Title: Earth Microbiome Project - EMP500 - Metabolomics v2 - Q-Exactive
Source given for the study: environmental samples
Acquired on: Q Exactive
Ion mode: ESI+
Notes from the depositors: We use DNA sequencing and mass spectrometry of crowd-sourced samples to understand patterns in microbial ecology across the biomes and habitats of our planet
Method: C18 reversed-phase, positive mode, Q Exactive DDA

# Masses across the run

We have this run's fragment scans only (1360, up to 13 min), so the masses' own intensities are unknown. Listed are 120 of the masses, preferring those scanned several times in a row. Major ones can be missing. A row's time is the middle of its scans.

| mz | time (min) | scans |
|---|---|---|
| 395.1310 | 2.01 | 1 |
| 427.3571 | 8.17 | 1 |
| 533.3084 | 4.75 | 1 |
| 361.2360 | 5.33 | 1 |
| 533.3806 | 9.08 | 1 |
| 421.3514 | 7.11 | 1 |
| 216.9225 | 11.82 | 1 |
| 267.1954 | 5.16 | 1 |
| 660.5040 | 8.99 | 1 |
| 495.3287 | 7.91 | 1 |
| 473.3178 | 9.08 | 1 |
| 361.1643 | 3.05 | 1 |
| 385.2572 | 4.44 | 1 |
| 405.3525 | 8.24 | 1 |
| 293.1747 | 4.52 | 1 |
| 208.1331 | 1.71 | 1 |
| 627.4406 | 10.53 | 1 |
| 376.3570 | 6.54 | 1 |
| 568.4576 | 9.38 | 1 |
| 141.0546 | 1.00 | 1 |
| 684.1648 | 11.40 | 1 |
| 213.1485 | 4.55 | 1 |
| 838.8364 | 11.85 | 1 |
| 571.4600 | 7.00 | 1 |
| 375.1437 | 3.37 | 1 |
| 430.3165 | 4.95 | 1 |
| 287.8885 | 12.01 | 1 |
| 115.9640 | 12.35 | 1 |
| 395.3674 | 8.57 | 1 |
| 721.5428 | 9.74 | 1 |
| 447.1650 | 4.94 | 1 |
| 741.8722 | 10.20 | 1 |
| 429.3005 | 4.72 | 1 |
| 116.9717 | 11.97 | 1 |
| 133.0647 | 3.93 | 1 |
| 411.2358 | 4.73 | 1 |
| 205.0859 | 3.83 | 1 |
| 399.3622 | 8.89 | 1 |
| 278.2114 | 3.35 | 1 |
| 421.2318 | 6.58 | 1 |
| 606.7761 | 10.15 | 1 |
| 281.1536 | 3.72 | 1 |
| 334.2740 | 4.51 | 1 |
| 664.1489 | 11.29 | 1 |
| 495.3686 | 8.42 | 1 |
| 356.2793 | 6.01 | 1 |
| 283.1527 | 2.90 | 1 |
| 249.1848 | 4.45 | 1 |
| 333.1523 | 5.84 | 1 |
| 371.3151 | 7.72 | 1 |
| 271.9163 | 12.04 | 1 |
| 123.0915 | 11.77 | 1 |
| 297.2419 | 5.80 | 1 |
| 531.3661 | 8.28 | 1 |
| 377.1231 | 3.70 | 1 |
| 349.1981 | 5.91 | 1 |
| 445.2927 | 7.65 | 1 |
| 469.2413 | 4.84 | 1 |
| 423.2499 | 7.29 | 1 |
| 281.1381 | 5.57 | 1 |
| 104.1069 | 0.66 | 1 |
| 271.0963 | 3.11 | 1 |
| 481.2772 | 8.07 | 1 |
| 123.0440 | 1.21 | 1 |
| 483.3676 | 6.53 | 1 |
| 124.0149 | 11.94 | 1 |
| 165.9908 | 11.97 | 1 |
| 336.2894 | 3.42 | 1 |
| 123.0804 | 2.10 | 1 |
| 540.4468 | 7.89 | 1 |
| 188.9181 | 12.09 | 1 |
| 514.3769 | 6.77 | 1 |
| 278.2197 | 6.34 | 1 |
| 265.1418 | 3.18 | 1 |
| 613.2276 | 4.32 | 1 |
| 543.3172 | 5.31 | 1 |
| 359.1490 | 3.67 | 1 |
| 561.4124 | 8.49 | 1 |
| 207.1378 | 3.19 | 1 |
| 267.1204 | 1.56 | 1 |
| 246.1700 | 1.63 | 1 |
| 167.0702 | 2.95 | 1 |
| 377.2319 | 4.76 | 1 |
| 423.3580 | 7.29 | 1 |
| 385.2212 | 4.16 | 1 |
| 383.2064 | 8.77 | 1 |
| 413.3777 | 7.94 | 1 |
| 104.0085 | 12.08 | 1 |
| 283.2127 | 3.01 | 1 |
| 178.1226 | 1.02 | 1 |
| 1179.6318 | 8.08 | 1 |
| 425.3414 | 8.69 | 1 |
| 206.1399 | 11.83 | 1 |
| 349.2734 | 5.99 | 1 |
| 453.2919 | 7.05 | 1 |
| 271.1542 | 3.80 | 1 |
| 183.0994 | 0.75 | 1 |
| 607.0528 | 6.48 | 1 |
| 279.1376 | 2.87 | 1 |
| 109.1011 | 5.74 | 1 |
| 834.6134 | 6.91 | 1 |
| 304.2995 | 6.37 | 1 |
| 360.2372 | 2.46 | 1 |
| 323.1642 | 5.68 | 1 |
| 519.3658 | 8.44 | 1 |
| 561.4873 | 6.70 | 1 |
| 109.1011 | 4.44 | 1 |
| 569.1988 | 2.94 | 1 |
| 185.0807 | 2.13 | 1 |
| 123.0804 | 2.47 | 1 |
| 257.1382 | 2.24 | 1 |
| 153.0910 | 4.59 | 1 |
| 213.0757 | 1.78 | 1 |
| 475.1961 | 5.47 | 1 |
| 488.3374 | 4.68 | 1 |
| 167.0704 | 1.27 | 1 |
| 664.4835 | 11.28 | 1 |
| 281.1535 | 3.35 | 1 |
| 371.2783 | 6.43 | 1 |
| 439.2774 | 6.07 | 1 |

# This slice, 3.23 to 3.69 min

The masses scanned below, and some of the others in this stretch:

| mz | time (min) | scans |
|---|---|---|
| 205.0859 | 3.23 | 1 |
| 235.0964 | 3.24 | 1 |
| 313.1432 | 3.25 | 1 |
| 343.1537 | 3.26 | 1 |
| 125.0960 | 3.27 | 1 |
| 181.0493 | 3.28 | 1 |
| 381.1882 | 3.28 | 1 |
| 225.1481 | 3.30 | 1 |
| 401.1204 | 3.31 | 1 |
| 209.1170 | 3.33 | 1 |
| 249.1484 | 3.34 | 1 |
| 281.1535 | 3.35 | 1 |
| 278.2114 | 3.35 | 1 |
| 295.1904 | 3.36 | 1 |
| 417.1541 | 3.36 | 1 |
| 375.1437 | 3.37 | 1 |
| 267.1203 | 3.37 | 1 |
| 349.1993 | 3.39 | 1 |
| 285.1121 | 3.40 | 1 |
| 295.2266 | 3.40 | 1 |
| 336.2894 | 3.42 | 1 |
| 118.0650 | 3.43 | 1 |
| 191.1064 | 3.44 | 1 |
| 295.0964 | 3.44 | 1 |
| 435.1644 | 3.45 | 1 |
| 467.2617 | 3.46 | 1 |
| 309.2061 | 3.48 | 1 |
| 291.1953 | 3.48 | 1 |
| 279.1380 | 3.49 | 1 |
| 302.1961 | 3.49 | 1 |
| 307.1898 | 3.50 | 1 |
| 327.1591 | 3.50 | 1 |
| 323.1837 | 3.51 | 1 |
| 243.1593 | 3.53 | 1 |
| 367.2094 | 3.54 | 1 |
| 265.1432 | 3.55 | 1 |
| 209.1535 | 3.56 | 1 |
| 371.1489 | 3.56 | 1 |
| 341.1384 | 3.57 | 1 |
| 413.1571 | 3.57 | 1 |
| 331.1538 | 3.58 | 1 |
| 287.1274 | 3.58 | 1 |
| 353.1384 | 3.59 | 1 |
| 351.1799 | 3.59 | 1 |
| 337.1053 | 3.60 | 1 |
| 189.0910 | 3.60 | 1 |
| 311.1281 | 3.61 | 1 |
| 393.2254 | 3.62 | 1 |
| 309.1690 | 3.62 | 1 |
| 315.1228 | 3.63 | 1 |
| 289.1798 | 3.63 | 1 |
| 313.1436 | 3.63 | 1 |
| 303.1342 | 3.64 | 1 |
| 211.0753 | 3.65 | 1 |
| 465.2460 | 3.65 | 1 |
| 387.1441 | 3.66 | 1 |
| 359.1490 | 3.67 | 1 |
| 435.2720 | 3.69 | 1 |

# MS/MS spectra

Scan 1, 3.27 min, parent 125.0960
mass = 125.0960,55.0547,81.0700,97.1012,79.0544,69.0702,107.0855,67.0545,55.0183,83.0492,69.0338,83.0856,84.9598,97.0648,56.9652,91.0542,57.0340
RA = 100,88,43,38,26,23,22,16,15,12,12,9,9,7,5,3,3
Likely formula C8H12O ([M+H]+, ion C8H13O+).
Peak assignments:
55.0183: C3H3O+ loss of C5H10
55.0547: C4H7+ loss of C4H6O
67.0545: C5H7+ loss of C3H6O
69.0338: C4H5O+ loss of C4H8
69.0702: C5H9+ loss of C3H4O
79.0544: C6H7+ loss of C2H6O
81.0700: C6H9+ loss of C2H4O
83.0492: C5H7O+ loss of C3H6
83.0856: C6H11+ loss of C2H2O
97.0648: C6H9O+ loss of C2H4
97.1012: C7H13+ loss of CO
107.0855: C8H11+ loss of H2O
125.0960: C8H13O+ precursor

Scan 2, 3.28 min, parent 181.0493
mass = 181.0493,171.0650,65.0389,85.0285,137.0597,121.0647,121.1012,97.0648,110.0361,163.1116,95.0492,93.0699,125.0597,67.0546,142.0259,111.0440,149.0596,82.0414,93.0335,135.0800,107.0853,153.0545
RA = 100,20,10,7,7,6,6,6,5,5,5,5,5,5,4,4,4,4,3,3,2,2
Tentatively Syringic acid, COc1cc(C(=O)O)cc(OC)c1O (C9H10O5, [M+H-H2O]+).
Peak assignments:
65.0389: C5H5+
67.0546: C5H7+
85.0285: C4H5O2+ loss of C5H4O2
93.0335: C6H5O+ loss of C3H4O3
93.0699: C7H9+ loss of C2O4
95.0492: C6H7O+ loss of C3H2O3
97.0648: C6H9O+ loss of C3O3
110.0361: C6H6O2+•
111.0440: C6H7O2+ loss of C3H2O2
125.0597: C7H9O2+ loss of C2O2
137.0597: C8H9O2+ loss of CO2
142.0259: C6H6O4+•
153.0545: C8H9O3+ loss of CO
181.0493: C9H9O4+ precursor
Possible structures for C9H10O5 [M+H-H2O]+ (probability):
Syringic acid, COc1cc(C(=O)O)cc(OC)c1O: 56%
3-Hydroxy-4,5-dimethoxybenzoic acid, COc1cc(C(=O)O)cc(O)c1OC: 5%
none of these: 39%

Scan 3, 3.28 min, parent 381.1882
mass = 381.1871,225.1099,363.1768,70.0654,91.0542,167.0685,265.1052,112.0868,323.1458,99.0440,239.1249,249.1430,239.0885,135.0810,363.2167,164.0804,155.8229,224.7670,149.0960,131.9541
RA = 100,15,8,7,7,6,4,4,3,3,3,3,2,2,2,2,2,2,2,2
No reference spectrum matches. Formula: undetermined. Neutral losses: H2O to 363.1768. Low-mass fragments fit 149.0960 C10H13O+, 112.0868 C5H10N3+, 99.0440 C5H7O2+, 91.0542 C7H7+, 70.0654 C4H8N+. Possible markers: 91.0542 (benzyl or tropylium), 70.0654 (proline immonium).

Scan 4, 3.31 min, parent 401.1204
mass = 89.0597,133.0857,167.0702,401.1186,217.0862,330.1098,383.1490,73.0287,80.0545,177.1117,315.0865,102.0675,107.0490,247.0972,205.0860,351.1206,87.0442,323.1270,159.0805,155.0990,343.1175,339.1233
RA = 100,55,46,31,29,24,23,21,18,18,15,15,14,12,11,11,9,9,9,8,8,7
Best ion formula, uncertain: C19H22NaO8+.
Peak assignments:
73.0287: C3H5O2+
87.0442: C4H7O2+
89.0597: C4H9O2+
107.0490: C7H7O+
133.0857: C6H13O3+
159.0805: C11H11O+
167.0702: C9H11O3+
177.1117: C8H17O4+
205.0860: C12H13O3+
217.0862: C13H13O3+
247.0972: C14H15O4+
315.0865: C17H15O6+
330.1098: C18H18O6+•
343.1175: C19H19O6+
401.1186: C19H22NaO8+ precursor

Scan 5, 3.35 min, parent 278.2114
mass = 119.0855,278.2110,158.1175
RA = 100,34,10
The ion is C17H28NO2+.
Peak assignments:
119.0855: C9H11+
158.1175: C8H16NO2+
278.2110: C17H28NO2+ precursor
Possible structures for C17H28NO2 [M]+ (probability):
CCc1ccc(C[N+](C)(C)CCCCCC(=O)O)cc1 (in silico): 15%
none of these: 85%

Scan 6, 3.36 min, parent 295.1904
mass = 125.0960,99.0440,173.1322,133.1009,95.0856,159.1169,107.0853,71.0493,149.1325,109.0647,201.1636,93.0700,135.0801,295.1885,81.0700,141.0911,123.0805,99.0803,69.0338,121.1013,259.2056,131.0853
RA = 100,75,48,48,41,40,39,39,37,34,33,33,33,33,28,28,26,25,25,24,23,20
Likely formula C17H26O4 ([M+H]+, ion C17H27O4+).
Peak assignments:
69.0338: C4H5O+
71.0493: C4H7O+
81.0700: C6H9+
93.0700: C7H9+
95.0856: C7H11+
99.0440: C5H7O2+
99.0803: C6H11O+
107.0853: C8H11+
109.0647: C7H9O+
123.0805: C8H11O+
125.0960: C8H13O+
131.0853: C10H11+
133.1009: C10H13+
135.0801: C9H11O+
141.0911: C8H13O2+
149.1325: C11H17+
159.1169: C12H15+
173.1322: C13H17+
201.1636: C15H21+ loss of C2H6O4
295.1885: C17H27O4+ precursor

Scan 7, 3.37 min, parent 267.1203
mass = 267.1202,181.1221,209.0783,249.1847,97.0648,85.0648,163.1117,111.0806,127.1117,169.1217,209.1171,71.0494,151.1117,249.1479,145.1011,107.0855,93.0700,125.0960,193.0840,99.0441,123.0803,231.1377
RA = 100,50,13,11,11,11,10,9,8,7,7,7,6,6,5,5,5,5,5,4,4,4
Likely formula C12H20O5 ([M+Na]+, ion C12H20NaO5+). This scan alone may not settle the call.
Peak assignments:
71.0494: C4H7O+
85.0648: C5H9O+
93.0700: C7H9+
97.0648: C6H9O+
99.0441: C5H7O2+
107.0855: C8H11+
111.0806: C7H11O+
123.0803: C8H11O+
125.0960: C8H13O+
127.1117: C8H15O+
145.1011: C11H13+
151.1117: C10H15O+
163.1117: C11H15O+
169.1217: C10H17O2+ loss of C2H3NaO3
181.1221: C11H17O2+ loss of CH3NaO3
193.0840: C9H14NaO3+ loss of C3H6O2
209.0783: C9H14NaO4+ loss of C3H6O
209.1171: C12H17O3+
267.1202: C12H20NaO5+ precursor

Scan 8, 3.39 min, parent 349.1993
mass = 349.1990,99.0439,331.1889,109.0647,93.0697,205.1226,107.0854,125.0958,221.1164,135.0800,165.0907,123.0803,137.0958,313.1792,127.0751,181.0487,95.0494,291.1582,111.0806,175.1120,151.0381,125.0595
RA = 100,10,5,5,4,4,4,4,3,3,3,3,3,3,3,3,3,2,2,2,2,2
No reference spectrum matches. Formula: undetermined. Neutral losses: H2O to 331.1889, 2 H2O to 313.1792. Low-mass fragments fit 137.0958 C9H13O+, 135.0800 C9H11O+, 127.0751 C7H11O2+, 125.0958 C8H13O+, 125.0595 C7H9O2+, 123.0803 C8H11O+, 111.0806 C7H11O+, 109.0647 C7H9O+, 107.0854 C8H11+, 99.0439 C5H7O2+, 95.0494 C6H7O+, 93.0697 C7H9+.

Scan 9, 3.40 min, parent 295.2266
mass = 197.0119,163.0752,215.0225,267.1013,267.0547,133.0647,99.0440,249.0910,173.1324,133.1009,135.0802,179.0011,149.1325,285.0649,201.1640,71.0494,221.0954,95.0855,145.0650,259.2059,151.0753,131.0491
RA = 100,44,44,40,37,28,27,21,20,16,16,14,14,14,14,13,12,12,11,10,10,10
Likely formula C18H30O3 ([M+H]+, ion C18H31O3+). Much of the strong signal is not assigned to this ion.

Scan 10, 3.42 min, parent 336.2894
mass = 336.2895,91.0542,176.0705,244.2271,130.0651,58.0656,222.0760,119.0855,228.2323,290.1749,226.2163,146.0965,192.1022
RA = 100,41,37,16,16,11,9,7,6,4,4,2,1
Likely formula C21H38NO2 ([M]+, ion C21H38NO2+). Likely class: Benzene and substituted derivatives.
Peak assignments:
58.0656: C3H8N+
91.0542: C7H7+
119.0855: C9H11+
130.0651: C9H8N+
146.0965: C10H12N+
226.2163: C14H28NO+
228.2323: C14H30NO+
244.2271: C14H30NO2+ loss of C7H8
336.2895: C21H38NO2+ precursor
Possible structures for C21H38NO2 [M]+ (probability):
C[N+](C)(CCCCCCCCCCC(O)CO)Cc1ccccc1 (in silico): 17%
none of these: 83%

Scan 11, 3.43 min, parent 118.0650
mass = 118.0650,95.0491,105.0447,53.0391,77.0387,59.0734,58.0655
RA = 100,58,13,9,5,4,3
Best ion formula, uncertain: C8H8N+.

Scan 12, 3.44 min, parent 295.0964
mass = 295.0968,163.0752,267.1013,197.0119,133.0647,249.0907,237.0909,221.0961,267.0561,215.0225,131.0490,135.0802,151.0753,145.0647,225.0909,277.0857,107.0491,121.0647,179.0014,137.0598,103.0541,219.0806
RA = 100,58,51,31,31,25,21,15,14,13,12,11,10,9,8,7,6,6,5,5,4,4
Best ion formula, uncertain: C18H15O4+.
Peak assignments:
103.0541: C8H7+
107.0491: C7H7O+
121.0647: C8H9O+
131.0490: C9H7O+
133.0647: C9H9O+
137.0598: C8H9O2+
145.0647: C10H9O+
163.0752: C10H11O2+
219.0806: C16H11O+ loss of C2H4O3
221.0961: C16H13O+ loss of C2H2O3
225.0909: C15H13O2+ loss of C3H2O2
237.0909: C16H13O2+ loss of C2H2O2
249.0907: C17H13O2+ loss of CH2O2
267.1013: C17H15O3+ loss of CO
277.0857: C18H13O3+ loss of H2O
295.0968: C18H15O4+ precursor

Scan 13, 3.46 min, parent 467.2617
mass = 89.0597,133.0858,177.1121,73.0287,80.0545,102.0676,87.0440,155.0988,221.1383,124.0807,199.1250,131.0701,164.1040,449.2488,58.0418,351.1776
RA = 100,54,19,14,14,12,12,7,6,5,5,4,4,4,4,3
Best ion formula, uncertain: C23H40NaO8+.
Peak assignments:
73.0287: C3H5O2+
87.0440: C4H7O2+
89.0597: C4H9O2+
131.0701: C6H11O3+
133.0858: C6H13O3+
177.1121: C8H17O4+
221.1383: C10H21O5+

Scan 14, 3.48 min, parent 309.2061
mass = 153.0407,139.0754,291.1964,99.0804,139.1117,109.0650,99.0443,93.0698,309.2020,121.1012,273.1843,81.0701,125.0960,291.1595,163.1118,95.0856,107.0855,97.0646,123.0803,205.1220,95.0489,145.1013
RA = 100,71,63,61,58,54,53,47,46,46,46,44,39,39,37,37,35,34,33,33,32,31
The ion is C18H29O4+.
Peak assignments:
81.0701: C6H9+
93.0698: C7H9+
95.0489: C6H7O+
95.0856: C7H11+
97.0646: C6H9O+
99.0443: C5H7O2+
99.0804: C6H11O+
107.0855: C8H11+
109.0650: C7H9O+
123.0803: C8H11O+
125.0960: C8H13O+
139.0754: C8H11O2+
139.1117: C9H15O+
145.1013: C11H13+
163.1118: C11H15O+
205.1220: C13H17O2+
273.1843: C18H25O2+ loss of 2 H2O

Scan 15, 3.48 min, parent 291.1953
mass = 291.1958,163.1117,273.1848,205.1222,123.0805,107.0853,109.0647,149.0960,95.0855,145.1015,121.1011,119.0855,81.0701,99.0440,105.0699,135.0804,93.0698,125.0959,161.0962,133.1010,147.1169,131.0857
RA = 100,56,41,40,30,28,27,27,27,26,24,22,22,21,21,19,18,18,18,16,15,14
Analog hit: Dihydroartemisinin | CC1CCC2C(C)C(O)OC3OC4(C)CCC1C32OO4 | [M+H-2H2O]+ | delta +42.0470 | +C3H6. Ion formula C18H27O3+. The scaffold is a hypothesis.
Peak assignments:
81.0701: C6H9+
93.0698: C7H9+
95.0855: C7H11+
105.0699: C8H9+
107.0853: C8H11+
109.0647: C7H9O+
119.0855: C9H11+
123.0805: C8H11O+
125.0959: C8H13O+
131.0857: C10H11+
133.1010: C10H13+
135.0804: C9H11O+
145.1015: C11H13+
147.1169: C11H15+
149.0960: C10H13O+
161.0962: C11H13O+
163.1117: C11H15O+
273.1848: C18H25O2+ loss of H2O
291.1958: C18H27O3+ precursor

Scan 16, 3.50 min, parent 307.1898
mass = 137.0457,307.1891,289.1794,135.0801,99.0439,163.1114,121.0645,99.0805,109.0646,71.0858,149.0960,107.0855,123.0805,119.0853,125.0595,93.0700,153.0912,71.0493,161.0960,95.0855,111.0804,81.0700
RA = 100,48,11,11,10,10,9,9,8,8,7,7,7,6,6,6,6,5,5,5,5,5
The ion is C18H27O4+. This scan alone may not settle the call.

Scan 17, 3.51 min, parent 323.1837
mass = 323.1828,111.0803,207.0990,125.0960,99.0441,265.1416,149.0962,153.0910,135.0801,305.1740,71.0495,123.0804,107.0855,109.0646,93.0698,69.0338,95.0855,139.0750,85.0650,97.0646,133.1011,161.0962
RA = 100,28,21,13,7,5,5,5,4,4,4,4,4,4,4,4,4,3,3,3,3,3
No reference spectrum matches. Formula candidates: C16H28NaO5+, score 0.10. Neutral losses: H2O to 305.1740. Low-mass fragments fit 153.0910 C9H13O2+, 149.0962 C10H13O+, 135.0801 C9H11O+, 133.1011 C10H13+, 125.0960 C8H13O+, 123.0804 C8H11O+, 111.0803 C7H11O+, 109.0646 C7H9O+, 107.0855 C8H11+, 99.0441 C5H7O2+, 97.0646 C6H9O+, 95.0855 C7H11+, 93.0698 C7H9+, 85.0650 C5H9O+, 71.0495 C4H7O+, 69.0338 C4H5O+.

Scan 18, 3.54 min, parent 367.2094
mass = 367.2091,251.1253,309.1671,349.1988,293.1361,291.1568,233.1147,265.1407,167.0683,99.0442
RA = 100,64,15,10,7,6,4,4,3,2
Likely formula C18H32O6 ([M+Na]+, ion C18H32NaO6+).
Peak assignments:
167.0683: C7H12NaO3+
233.1147: C12H18NaO3+
251.1253: C12H20NaO4+
265.1407: C13H22NaO4+
291.1568: C15H24NaO4+ loss of C3H8O2
293.1361: C14H22NaO5+ loss of C4H10O
309.1671: C15H26NaO5+ loss of C3H6O
349.1988: C18H30NaO5+ loss of H2O
367.2091: C18H32NaO6+ precursor

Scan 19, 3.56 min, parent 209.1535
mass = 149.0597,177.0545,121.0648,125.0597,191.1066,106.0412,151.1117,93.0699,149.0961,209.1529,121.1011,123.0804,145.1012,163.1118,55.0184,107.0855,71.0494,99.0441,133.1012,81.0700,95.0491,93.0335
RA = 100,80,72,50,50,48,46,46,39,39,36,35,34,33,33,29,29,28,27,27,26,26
Likely formula C13H20O2 ([M+H]+, ion C13H21O2+).
Peak assignments:
55.0184: C3H3O+
71.0494: C4H7O+
81.0700: C6H9+
93.0335: C6H5O+
93.0699: C7H9+
95.0491: C6H7O+
99.0441: C5H7O2+
106.0412: C7H6O+•
107.0855: C8H11+
121.0648: C8H9O+ loss of C5H12O
123.0804: C8H11O+ loss of C5H10O
125.0597: C7H9O2+ loss of C6H12
133.1012: C10H13+ loss of C3H8O2
145.1012: C11H13+
149.0961: C10H13O+ loss of C3H8O
151.1117: C10H15O+ loss of C3H6O
163.1118: C11H15O+ loss of C2H6O
209.1529: C13H21O2+ precursor

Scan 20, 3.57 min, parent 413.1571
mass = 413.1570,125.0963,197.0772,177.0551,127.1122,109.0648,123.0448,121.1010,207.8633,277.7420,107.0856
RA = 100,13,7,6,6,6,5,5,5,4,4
Best ion formula, uncertain: C21H26NaO7+.
Peak assignments:
107.0856: C8H11+
109.0648: C7H9O+
123.0448: C7H7O2+
125.0963: C8H13O+
127.1122: C8H15O+
177.0551: C10H9O3+
413.1570: C21H26NaO7+ precursor

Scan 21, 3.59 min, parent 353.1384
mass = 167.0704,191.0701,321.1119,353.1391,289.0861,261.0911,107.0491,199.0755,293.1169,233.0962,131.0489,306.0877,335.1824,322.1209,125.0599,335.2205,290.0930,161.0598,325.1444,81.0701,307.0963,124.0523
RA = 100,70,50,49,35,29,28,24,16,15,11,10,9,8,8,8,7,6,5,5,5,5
The ion is C21H21O5+.
Peak assignments:
81.0701: C6H9+
107.0491: C7H7O+
125.0599: C7H9O2+
131.0489: C9H7O+
161.0598: C10H9O2+
167.0704: C9H11O3+
191.0701: C11H11O3+
199.0755: C13H11O2+
233.0962: C17H13O+
261.0911: C18H13O2+ loss of C3H8O3
289.0861: C19H13O3+
293.1169: C19H17O3+ loss of C2H4O2
306.0877: C19H14O4+•
307.0963: C19H15O4+ loss of C2H6O
321.1119: C20H17O4+ loss of CH4O
353.1391: C21H21O5+ precursor

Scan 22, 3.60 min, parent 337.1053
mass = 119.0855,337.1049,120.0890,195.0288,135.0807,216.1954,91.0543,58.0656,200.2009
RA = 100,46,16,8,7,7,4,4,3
Best ion formula, uncertain: C18H18NaO5+. This scan alone may not settle the call.
Peak assignments:
91.0543: C7H7+
119.0855: C9H11+
135.0807: C9H11O+
195.0288: C9H7O5+
337.1049: C18H18NaO5+ precursor

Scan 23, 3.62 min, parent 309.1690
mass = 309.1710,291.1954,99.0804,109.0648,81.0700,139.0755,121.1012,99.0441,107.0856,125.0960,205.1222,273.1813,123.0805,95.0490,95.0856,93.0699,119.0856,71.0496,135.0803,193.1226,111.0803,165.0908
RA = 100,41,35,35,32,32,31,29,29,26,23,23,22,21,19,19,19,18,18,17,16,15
The ion is C17H25O5+. This ion alone may not settle the call.
Peak assignments:
71.0496: C4H7O+
81.0700: C6H9+
93.0699: C7H9+
95.0490: C6H7O+
95.0856: C7H11+
99.0441: C5H7O2+
99.0804: C6H11O+
107.0856: C8H11+
109.0648: C7H9O+
111.0803: C7H11O+
119.0856: C9H11+
123.0805: C8H11O+
125.0960: C8H13O+
135.0803: C9H11O+
139.0755: C8H11O2+
165.0908: C10H13O2+
193.1226: C12H17O2+
205.1222: C13H17O2+
309.1710: C17H25O5+ precursor

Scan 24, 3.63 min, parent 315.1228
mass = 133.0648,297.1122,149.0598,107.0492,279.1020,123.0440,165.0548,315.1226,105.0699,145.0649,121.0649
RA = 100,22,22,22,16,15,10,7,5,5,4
Likely formula C18H18O5 ([M+H]+, ion C18H19O5+). Likely class: Furanoid lignans.
Peak assignments:
105.0699: C8H9+
107.0492: C7H7O+
123.0440: C7H7O2+
133.0648: C9H9O+
145.0649: C10H9O+
149.0598: C9H9O2+
165.0548: C9H9O3+
279.1020: C18H15O3+ loss of 2 H2O
297.1122: C18H17O4+ loss of H2O
315.1226: C18H19O5+ precursor
Possible structures for C18H18O5 [M+H]+ (probability):
5-Hydroxyenterolactone, O=C1OCC(Cc2cccc(O)c2)C1Cc1cc(O)cc(O)c1: 26%
4'-Hydroxyenterolactone, O=C1OCC(Cc2ccc(O)c(O)c2)C1Cc1cccc(O)c1: 10%
4-Hydroxyenterolactone, O=C1OCC(Cc2cccc(O)c2)C1Cc1ccc(O)c(O)c1: 8%
6'-Hydroxyenterolactone, O=C1OCC(Cc2cc(O)ccc2O)C1Cc1cccc(O)c1: 4%
6-Hydroxyenterolactone, O=C1OCC(Cc2cccc(O)c2)C1Cc1cc(O)ccc1O: 4%
none of these: 48%

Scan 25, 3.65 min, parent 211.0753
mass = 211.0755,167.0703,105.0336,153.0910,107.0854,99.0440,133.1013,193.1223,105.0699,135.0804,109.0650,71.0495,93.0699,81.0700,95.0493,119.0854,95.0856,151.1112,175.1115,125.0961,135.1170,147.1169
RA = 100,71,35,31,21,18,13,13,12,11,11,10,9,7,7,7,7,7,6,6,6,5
Likely formula C14H10O2 ([M+H]+, ion C14H11O2+).

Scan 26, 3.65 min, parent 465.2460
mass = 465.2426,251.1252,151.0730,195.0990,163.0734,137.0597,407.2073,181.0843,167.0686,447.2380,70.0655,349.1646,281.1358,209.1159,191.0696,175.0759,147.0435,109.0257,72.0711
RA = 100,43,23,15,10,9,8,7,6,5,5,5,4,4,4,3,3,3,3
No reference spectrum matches. Formula: undetermined. Low-mass fragments fit 137.0597 C8H9O2+, 70.0655 C4H8N+.

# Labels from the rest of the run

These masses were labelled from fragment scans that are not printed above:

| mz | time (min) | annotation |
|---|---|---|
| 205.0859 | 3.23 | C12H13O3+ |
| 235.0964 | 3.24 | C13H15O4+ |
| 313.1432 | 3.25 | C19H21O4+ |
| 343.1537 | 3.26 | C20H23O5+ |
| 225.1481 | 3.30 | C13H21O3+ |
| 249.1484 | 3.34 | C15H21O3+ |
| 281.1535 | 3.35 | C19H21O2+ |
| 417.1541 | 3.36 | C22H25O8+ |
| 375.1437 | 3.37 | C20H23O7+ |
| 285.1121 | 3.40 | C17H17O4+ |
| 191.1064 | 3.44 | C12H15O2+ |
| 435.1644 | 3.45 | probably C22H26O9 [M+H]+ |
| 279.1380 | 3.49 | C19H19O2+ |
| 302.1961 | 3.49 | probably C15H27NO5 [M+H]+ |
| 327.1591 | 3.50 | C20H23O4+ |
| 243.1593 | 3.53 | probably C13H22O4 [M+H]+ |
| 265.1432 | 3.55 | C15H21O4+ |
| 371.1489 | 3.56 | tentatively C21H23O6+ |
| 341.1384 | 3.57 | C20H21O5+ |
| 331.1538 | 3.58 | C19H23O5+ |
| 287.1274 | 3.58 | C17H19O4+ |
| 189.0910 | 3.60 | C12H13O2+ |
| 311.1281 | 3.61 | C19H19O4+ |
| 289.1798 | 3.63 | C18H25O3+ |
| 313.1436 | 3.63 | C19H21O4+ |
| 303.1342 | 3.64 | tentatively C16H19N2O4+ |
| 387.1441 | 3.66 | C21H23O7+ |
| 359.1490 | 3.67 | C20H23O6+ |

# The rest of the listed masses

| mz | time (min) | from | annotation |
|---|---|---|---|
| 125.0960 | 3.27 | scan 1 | probably C8H12O [M+H]+ |
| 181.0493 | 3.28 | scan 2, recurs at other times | tentatively Syringic acid, C9H10O5 [M+H-H2O]+ (perhaps background, or a peak's tail) |
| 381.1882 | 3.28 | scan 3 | unassigned |
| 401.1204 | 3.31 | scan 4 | tentatively C19H22NaO8+ |
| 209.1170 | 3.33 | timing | probably [M+H-2H2O]+ of the molecule that gives 267.1203 (C12H20O5) |
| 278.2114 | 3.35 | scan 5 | C17H28NO2+ |
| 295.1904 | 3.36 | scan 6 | probably C17H26O4 [M+H]+ |
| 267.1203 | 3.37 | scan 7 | probably C12H20O5 [M+Na]+ |
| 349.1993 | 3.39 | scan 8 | unassigned |
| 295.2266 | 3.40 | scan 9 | probably C18H30O3 [M+H]+ (the spectrum may be mixed) |
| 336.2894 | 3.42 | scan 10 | probably C21H38NO2 [M]+ |
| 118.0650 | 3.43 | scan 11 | tentatively C8H8N+ |
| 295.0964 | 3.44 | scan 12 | tentatively C18H15O4+ |
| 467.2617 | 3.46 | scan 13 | tentatively C23H40NaO8+ |
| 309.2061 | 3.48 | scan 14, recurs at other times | C18H29O4+ (perhaps background, or a peak's tail) |
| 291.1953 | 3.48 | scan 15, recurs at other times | C18H27O3+ (perhaps background, or a peak's tail) |
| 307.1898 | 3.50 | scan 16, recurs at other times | probably C18H27O4+ (perhaps background, or a peak's tail) |
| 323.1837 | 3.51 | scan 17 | unassigned |
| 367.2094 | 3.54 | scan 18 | probably C18H32O6 [M+Na]+ |
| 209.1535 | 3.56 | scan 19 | probably C13H20O2 [M+H]+ |
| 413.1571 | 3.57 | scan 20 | tentatively C21H26NaO7+ |
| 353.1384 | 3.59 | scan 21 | C21H21O5+ |
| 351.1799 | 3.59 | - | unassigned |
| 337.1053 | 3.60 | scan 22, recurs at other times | tentatively C18H18NaO5+ (perhaps background, or a peak's tail) |
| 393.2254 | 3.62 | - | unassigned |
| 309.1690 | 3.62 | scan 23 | probably C17H25O5+ |
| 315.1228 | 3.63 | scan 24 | probably C18H18O5 [M+H]+ |
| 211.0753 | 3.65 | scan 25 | probably C14H10O2 [M+H]+ |
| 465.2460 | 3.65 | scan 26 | unassigned |
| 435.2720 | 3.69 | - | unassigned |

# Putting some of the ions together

- At 3.37 min, 2 masses probably come from one molecule, C12H20O5: 267.1203 [M+Na]+ and 209.1170 [M+H-2H2O]+.